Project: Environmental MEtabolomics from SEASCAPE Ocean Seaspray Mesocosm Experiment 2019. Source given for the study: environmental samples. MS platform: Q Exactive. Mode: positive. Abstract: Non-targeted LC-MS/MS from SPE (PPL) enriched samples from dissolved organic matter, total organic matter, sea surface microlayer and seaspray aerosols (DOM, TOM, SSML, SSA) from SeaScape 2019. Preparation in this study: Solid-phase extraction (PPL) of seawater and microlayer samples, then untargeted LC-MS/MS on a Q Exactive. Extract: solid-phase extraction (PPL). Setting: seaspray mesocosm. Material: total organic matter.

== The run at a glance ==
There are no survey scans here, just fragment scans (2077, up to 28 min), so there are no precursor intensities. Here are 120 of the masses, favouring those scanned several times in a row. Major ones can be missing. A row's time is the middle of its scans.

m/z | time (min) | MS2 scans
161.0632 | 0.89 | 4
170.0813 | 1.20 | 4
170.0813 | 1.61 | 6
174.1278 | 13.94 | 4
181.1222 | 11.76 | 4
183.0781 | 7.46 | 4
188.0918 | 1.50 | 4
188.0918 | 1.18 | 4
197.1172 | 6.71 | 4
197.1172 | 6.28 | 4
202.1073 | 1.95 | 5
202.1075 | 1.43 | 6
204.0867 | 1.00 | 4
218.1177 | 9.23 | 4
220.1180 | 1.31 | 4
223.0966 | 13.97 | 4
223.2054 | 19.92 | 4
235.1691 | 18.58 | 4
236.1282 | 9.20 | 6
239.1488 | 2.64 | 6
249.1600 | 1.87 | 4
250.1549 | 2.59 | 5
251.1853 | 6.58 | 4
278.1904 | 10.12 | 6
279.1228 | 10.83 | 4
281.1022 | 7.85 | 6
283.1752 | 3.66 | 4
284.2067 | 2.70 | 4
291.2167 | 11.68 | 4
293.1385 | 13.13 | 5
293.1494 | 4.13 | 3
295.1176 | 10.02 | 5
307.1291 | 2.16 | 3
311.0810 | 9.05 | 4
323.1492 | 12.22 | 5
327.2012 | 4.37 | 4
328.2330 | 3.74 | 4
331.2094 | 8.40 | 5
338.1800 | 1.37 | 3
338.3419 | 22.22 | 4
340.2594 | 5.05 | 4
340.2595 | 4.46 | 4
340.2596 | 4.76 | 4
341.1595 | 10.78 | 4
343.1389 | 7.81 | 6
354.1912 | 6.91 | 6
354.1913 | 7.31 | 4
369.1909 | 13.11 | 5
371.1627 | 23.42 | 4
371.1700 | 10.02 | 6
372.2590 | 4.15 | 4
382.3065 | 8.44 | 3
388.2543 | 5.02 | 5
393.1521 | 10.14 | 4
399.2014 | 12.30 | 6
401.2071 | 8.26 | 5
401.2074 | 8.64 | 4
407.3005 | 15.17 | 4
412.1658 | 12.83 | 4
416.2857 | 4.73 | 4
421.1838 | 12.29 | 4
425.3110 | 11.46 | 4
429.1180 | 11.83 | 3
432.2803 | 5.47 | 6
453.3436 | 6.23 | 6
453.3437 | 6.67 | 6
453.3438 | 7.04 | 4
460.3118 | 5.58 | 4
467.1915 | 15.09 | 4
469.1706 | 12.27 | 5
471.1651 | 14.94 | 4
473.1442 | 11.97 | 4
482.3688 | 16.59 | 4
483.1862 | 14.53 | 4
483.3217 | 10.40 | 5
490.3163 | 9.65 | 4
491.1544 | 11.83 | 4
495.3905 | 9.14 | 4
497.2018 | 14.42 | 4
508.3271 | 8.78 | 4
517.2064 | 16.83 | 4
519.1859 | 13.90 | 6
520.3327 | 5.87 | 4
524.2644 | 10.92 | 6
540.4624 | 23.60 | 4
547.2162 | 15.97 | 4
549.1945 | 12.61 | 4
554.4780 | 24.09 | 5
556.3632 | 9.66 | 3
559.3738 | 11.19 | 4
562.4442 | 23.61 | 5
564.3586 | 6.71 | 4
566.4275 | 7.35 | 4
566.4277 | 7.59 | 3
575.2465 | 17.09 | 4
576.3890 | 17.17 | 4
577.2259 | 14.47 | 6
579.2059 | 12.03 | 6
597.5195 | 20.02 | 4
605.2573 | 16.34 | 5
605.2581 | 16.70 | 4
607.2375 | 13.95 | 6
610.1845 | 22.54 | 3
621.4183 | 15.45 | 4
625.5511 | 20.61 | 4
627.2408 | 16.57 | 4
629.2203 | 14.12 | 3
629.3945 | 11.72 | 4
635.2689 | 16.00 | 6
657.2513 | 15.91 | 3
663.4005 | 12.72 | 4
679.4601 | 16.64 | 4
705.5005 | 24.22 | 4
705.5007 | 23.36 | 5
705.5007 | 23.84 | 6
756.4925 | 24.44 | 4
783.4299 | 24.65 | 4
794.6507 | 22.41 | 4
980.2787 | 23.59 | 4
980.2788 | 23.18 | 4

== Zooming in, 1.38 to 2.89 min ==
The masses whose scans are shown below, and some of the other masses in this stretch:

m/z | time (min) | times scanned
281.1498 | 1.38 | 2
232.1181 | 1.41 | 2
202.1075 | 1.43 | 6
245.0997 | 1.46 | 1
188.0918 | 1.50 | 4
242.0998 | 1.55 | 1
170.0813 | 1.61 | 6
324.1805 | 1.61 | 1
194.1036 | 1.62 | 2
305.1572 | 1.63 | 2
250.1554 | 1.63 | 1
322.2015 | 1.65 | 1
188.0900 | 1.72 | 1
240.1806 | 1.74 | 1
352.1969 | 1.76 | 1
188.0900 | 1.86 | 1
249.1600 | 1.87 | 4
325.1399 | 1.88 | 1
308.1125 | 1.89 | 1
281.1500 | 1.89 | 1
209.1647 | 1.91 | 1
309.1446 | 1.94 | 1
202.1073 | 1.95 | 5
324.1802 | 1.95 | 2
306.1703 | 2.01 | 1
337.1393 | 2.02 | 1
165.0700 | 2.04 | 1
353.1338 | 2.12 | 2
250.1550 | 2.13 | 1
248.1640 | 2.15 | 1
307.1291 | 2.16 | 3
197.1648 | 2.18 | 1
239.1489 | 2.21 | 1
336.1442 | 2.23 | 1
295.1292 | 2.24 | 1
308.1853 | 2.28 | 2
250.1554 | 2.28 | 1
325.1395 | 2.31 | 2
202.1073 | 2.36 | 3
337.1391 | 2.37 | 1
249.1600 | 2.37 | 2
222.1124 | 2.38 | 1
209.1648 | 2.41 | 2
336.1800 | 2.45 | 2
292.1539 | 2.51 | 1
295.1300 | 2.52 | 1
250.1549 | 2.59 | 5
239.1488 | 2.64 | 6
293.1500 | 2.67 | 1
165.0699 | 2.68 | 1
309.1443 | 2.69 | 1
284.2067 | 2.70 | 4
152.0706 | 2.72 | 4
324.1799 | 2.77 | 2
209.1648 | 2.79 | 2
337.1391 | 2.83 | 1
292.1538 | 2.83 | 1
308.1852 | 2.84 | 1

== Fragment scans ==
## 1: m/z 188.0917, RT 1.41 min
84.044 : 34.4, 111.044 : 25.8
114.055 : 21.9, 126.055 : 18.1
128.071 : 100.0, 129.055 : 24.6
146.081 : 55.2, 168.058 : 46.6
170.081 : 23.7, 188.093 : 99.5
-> Fragment formulas: 146.081 C6H12NO3+, 128.071 C6H10NO2+. Composition C8H14NO4+; not identified further.

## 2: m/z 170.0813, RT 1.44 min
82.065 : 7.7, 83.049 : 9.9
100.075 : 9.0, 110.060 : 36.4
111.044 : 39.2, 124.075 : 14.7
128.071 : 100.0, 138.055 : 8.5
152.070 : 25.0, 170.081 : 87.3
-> Fragments: 152.070 C8H10NO2+, 128.071 C6H10NO2+, 111.044 C6H7O2+, 110.060 C6H8NO+. Composition C8H12NO3+; not identified further.

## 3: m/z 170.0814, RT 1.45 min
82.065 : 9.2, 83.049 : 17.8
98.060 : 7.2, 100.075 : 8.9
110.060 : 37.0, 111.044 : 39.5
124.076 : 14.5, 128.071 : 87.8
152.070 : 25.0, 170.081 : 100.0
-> Assigned product ions: 152.070 C8H10NO2+, 128.071 C6H10NO2+, 111.044 C6H7O2+, 110.060 C6H8NO+. Composition C8H12NO3+; not identified further.

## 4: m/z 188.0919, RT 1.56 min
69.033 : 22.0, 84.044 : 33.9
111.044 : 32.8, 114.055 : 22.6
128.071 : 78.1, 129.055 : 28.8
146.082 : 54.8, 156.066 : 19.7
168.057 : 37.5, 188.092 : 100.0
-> Fragments: 146.082 C6H12NO3+, 128.071 C6H10NO2+, 84.044 C4H6NO+. Composition C8H14NO4+; not identified further.

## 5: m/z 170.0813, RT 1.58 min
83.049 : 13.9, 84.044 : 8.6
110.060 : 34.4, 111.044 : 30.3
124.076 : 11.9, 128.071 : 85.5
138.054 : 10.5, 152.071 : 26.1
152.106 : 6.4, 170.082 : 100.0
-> Fragment formulas: 152.071 C8H10NO2+, 128.071 C6H10NO2+, 111.044 C6H7O2+, 110.060 C6H8NO+. Composition C8H12NO3+; not identified further.

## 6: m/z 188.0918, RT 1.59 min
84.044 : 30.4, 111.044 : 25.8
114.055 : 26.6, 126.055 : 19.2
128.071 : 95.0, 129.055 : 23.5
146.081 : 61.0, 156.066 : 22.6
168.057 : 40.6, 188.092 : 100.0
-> Fragment formulas: 146.081 C6H12NO3+, 128.071 C6H10NO2+, 114.055 C5H8NO2+, 84.044 C4H6NO+. Composition C8H14NO4+; not identified further.

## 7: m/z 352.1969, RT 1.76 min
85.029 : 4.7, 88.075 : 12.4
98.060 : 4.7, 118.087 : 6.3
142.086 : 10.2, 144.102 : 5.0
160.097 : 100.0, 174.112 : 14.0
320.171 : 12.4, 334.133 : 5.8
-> Fragment formulas: 320.171 C14H26NO7+, 174.112 C8H16NO3+, 160.097 C7H14NO3+, 142.086 C7H12NO2+, 118.087 C5H12NO2+, 88.075 C4H10NO+. C15H30NO8+; most likely C15H29NO8 as [M+H]+. No structure assigned. Likely class: Organooxygen compounds.

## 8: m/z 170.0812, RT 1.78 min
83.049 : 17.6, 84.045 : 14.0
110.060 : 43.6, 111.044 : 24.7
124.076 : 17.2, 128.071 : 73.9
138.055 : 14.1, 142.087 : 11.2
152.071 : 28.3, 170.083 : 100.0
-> Assigned ions: 152.071 C8H10NO2+, 128.071 C6H10NO2+, 111.044 C6H7O2+, 110.060 C6H8NO+. Composition C8H12NO3+; not identified further.

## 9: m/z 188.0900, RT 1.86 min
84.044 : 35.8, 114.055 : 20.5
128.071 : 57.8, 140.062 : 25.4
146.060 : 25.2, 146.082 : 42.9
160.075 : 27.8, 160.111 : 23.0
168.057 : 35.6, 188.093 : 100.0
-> Peaks explained: 146.082 C6H12NO3+, 128.071 C6H10NO2+, 84.044 C4H6NO+. C8H14NO4+; most likely C8H13NO4 as [M+H]+. No structure assigned.

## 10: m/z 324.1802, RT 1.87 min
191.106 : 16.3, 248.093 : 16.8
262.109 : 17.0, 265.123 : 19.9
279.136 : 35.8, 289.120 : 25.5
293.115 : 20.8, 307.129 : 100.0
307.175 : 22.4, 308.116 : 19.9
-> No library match. No confident formula.

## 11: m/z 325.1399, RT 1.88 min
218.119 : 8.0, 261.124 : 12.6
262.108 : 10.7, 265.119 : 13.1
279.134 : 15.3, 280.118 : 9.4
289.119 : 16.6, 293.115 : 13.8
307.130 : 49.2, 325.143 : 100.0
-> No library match. No confident formula. Mass differences fit H2O to 307.130, CH4O to 293.115, 2 H2O to 289.119, CH2O2 to 279.134.

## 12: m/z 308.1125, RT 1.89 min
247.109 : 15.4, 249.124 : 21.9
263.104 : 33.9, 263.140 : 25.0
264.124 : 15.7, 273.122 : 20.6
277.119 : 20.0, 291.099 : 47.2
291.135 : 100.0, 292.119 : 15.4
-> Likely metal adduct ion.

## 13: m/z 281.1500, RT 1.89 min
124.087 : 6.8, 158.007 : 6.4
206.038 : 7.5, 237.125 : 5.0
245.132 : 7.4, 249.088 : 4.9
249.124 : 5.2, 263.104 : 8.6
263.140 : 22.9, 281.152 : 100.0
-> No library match. No confident formula. Mass differences fit H2O to 263.140, CH4O to 249.124. Small ions: 124.087 C6H10N3+.

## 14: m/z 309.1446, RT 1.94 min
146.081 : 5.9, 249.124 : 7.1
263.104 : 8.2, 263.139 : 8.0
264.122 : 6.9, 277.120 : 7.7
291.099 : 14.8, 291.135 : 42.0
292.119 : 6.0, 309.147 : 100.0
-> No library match. No confident formula. Mass differences fit H2O to 291.135, CH3NO to 264.122, CH2O2 to 263.139, C2H4O2 to 249.124. Small ions: 146.081 C6H12NO3+.

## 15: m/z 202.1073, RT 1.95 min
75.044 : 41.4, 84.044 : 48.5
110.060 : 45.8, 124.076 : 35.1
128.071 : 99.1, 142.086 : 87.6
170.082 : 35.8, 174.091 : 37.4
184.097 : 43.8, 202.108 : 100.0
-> Fragment formulas: 184.097 C9H14NO3+, 142.086 C7H12NO2+, 128.071 C6H10NO2+, 110.060 C6H8NO+, 84.044 C4H6NO+, 75.044 C3H7O2+. Composition C9H16NO4+; not identified further.

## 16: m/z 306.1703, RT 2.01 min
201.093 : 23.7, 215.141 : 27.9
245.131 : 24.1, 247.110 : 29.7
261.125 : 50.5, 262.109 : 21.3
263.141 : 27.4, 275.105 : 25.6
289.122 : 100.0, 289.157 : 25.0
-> Composition C17H24NO4+; not identified further. A better scan would help confirm this. Much of the strong signal is not assigned to this ion.

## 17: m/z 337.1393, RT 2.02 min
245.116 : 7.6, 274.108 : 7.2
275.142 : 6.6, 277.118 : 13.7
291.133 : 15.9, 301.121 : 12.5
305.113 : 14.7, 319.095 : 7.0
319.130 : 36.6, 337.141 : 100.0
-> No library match. No confident formula. Mass differences fit CH4O to 305.113, CH2O2 to 291.133, C2H4O2 to 277.118.

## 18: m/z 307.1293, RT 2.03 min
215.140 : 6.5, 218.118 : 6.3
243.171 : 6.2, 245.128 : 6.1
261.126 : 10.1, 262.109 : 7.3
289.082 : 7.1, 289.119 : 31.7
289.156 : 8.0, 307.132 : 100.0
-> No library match. No confident formula. Mass differences fit H2O to 289.119.

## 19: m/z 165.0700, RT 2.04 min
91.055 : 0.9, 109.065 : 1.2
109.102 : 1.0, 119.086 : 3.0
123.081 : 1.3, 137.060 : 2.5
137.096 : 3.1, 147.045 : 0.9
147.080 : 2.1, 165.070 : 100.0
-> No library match. No confident formula.

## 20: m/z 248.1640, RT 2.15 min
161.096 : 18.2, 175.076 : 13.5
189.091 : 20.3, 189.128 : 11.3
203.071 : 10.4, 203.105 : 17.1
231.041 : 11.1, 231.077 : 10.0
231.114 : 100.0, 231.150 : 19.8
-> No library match. No confident formula. Mass differences fit C3H9N to 189.091.

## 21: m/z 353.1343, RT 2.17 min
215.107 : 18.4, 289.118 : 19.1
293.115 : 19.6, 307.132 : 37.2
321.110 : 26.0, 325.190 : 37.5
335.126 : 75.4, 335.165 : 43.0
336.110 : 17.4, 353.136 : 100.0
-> Composition C16H21N2O7+; not identified further. A better scan would help confirm this.

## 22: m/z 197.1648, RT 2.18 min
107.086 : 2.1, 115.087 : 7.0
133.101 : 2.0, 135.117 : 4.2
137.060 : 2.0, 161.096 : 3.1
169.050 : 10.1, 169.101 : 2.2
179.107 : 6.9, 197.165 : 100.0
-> Ion formula probably C11H21N2O+. A better scan would help confirm this.

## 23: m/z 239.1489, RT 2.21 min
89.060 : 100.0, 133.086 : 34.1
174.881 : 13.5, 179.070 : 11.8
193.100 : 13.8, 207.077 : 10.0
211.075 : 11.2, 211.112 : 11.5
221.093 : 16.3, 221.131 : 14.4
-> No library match. Formula candidates: C10H23O6+, score 0.25. Small ions: 133.086 C6H13O3+, 89.060 C4H9O2+.

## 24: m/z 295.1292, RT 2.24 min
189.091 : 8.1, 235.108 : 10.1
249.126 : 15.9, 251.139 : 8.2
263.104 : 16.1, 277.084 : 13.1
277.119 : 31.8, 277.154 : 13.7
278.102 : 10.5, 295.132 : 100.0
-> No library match. No confident formula. Mass differences fit NH3 to 278.102, H2O to 277.119, CH4O to 263.104, C2H4O2 to 235.108.

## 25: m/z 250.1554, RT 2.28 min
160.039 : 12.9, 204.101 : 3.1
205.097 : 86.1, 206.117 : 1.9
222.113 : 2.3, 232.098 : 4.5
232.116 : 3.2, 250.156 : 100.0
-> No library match. Formula candidates: C13H20N3O2+, score 0.23. Mass differences fit C2H7N to 205.097.

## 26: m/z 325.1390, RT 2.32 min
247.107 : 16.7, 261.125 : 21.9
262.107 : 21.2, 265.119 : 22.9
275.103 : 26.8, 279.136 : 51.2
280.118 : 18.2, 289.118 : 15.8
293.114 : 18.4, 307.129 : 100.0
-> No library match. No confident formula. Mass differences fit H2O to 307.129, 2 H2O to 289.118, CH3NO to 280.118, C2H4O2 to 265.119.

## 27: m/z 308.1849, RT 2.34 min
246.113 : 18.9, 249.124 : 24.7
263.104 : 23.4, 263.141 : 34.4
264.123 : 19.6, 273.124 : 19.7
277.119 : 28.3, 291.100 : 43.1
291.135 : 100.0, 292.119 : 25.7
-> Likely metal adduct ion.

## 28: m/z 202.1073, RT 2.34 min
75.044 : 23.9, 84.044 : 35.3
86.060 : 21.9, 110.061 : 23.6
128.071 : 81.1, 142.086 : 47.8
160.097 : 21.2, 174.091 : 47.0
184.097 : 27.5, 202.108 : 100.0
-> Fragment formulas: 184.097 C9H14NO3+, 142.086 C7H12NO2+, 128.071 C6H10NO2+, 110.061 C6H8NO+, 84.044 C4H6NO+, 75.044 C3H7O2+. Composition C9H16NO4+; not identified further.

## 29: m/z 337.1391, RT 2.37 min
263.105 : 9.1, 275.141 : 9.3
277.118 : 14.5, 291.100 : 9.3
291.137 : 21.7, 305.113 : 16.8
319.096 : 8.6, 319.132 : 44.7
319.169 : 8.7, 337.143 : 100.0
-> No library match. No confident formula. Mass differences fit CH4O to 305.113, C2H4O2 to 277.118.

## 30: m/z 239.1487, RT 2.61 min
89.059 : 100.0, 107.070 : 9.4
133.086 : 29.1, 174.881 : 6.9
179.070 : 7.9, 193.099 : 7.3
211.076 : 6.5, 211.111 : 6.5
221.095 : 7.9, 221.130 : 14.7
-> Fragments: 133.086 C6H13O3+, 107.070 C4H11O3+, 89.059 C4H9O2+. [M+H]+ of C10H22O6, probably pentaethylene glycol, OCCOCCOCCOCCOCCO. Likely class: Organooxygen compounds.
Structure candidates for C10H22O6 [M+H]+, most likely first: 0.74 pentaethylene glycol, OCCOCCOCCOCCOCCO | 0.26 not listed

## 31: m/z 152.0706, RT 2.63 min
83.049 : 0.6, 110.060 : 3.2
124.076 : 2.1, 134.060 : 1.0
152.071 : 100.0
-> Fragment formulas: 134.060 C8H8NO+, 124.076 C7H10NO+, 110.060 C6H8NO+. C8H10NO2+; most likely C8H9NO2 as [M+H]+. No structure assigned.
Structure candidates for C8H9NO2 [M+H]+, most likely first: 0.30 Acetaminophen, CC(=O)Nc1ccc(O)cc1 | 0.04 4-(1-hydroxyethenyl)-1-methylpyridin-2-one, C=C(O)c1ccn(C)c(=O)c1 | 0.66 not listed

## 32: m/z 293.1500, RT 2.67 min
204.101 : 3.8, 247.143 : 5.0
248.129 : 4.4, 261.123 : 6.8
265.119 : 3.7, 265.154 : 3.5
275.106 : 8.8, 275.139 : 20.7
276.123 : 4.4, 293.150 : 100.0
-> Fragments: 276.123 C15H18NO4+, 275.139 C15H19N2O3+, 265.154 C14H21N2O3+, 261.123 C14H17N2O3+, 248.129 C14H18NO3+, 247.143 C14H19N2O2+. C15H21N2O4+; most likely C15H20N2O4 as [M+H]+. No structure assigned.

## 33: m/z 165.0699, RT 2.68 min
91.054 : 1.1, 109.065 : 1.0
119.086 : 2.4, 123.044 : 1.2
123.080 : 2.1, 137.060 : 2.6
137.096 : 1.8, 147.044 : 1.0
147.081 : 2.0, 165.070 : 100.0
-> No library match. No confident formula.

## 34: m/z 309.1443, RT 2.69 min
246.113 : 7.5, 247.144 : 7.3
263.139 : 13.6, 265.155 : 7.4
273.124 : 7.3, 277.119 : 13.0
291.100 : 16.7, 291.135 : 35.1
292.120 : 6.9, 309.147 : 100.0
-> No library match. No confident formula. Mass differences fit 2 H2O to 273.124, CO2 to 265.155, CH2O2 to 263.139.

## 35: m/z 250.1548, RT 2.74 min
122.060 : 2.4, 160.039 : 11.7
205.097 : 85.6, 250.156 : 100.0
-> Ion formula probably C13H20N3O2+.

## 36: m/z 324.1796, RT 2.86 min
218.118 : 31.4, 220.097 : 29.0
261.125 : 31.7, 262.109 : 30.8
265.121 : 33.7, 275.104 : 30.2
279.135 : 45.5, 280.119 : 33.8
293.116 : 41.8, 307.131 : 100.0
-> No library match. No confident formula.

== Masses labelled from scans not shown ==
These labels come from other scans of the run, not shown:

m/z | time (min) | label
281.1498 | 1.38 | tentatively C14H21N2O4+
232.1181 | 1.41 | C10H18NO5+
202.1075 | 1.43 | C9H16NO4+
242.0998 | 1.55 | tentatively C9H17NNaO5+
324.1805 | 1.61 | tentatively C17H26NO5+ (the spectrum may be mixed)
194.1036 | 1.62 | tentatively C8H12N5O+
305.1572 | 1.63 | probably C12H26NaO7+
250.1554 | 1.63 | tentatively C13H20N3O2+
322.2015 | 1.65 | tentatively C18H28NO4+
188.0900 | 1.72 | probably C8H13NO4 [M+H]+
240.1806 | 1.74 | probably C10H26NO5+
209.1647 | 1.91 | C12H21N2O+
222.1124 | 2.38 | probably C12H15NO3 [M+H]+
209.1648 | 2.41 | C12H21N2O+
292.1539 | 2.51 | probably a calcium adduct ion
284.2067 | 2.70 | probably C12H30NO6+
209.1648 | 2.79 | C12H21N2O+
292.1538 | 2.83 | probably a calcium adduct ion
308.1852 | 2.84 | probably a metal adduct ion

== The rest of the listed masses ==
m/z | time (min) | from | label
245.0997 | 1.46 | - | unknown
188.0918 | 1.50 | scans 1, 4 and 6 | C8H14NO4+
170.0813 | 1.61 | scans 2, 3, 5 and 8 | C8H12NO3+
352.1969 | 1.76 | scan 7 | probably C15H29NO8 [M+H]+
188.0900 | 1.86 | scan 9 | probably C8H13NO4 [M+H]+
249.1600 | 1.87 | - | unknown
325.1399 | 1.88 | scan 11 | unknown
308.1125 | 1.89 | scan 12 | probably a metal adduct ion
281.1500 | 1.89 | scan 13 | unknown
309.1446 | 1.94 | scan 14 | unknown
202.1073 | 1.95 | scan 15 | C9H16NO4+
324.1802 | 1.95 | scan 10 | unknown
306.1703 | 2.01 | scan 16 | probably C17H24NO4+ (the spectrum may be mixed)
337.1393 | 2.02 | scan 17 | unknown
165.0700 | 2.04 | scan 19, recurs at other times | unknown (perhaps background, or a peak's tail)
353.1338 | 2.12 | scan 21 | probably C16H21N2O7+
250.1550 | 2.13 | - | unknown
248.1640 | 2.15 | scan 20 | unknown
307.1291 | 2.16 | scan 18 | unknown
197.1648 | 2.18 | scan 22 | tentatively C11H21N2O+
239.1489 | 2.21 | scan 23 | unknown
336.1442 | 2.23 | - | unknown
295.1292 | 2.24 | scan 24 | unknown
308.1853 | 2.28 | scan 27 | probably a metal adduct ion
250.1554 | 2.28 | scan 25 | unknown
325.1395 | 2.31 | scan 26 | unknown
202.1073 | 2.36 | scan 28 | C9H16NO4+
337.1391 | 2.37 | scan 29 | unknown
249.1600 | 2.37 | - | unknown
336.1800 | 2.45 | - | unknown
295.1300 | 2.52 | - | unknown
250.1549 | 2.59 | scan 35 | tentatively C13H20N3O2+
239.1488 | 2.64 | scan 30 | likely pentaethylene glycol, C10H22O6 [M+H]+, usually a lab contaminant
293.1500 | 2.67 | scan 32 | probably C15H20N2O4 [M+H]+
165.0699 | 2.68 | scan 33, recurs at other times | unknown (perhaps background, or a peak's tail)
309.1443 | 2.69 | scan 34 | unknown
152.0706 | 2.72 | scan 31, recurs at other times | probably C8H9NO2 [M+H]+ (perhaps background, or a peak's tail)
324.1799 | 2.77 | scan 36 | unknown
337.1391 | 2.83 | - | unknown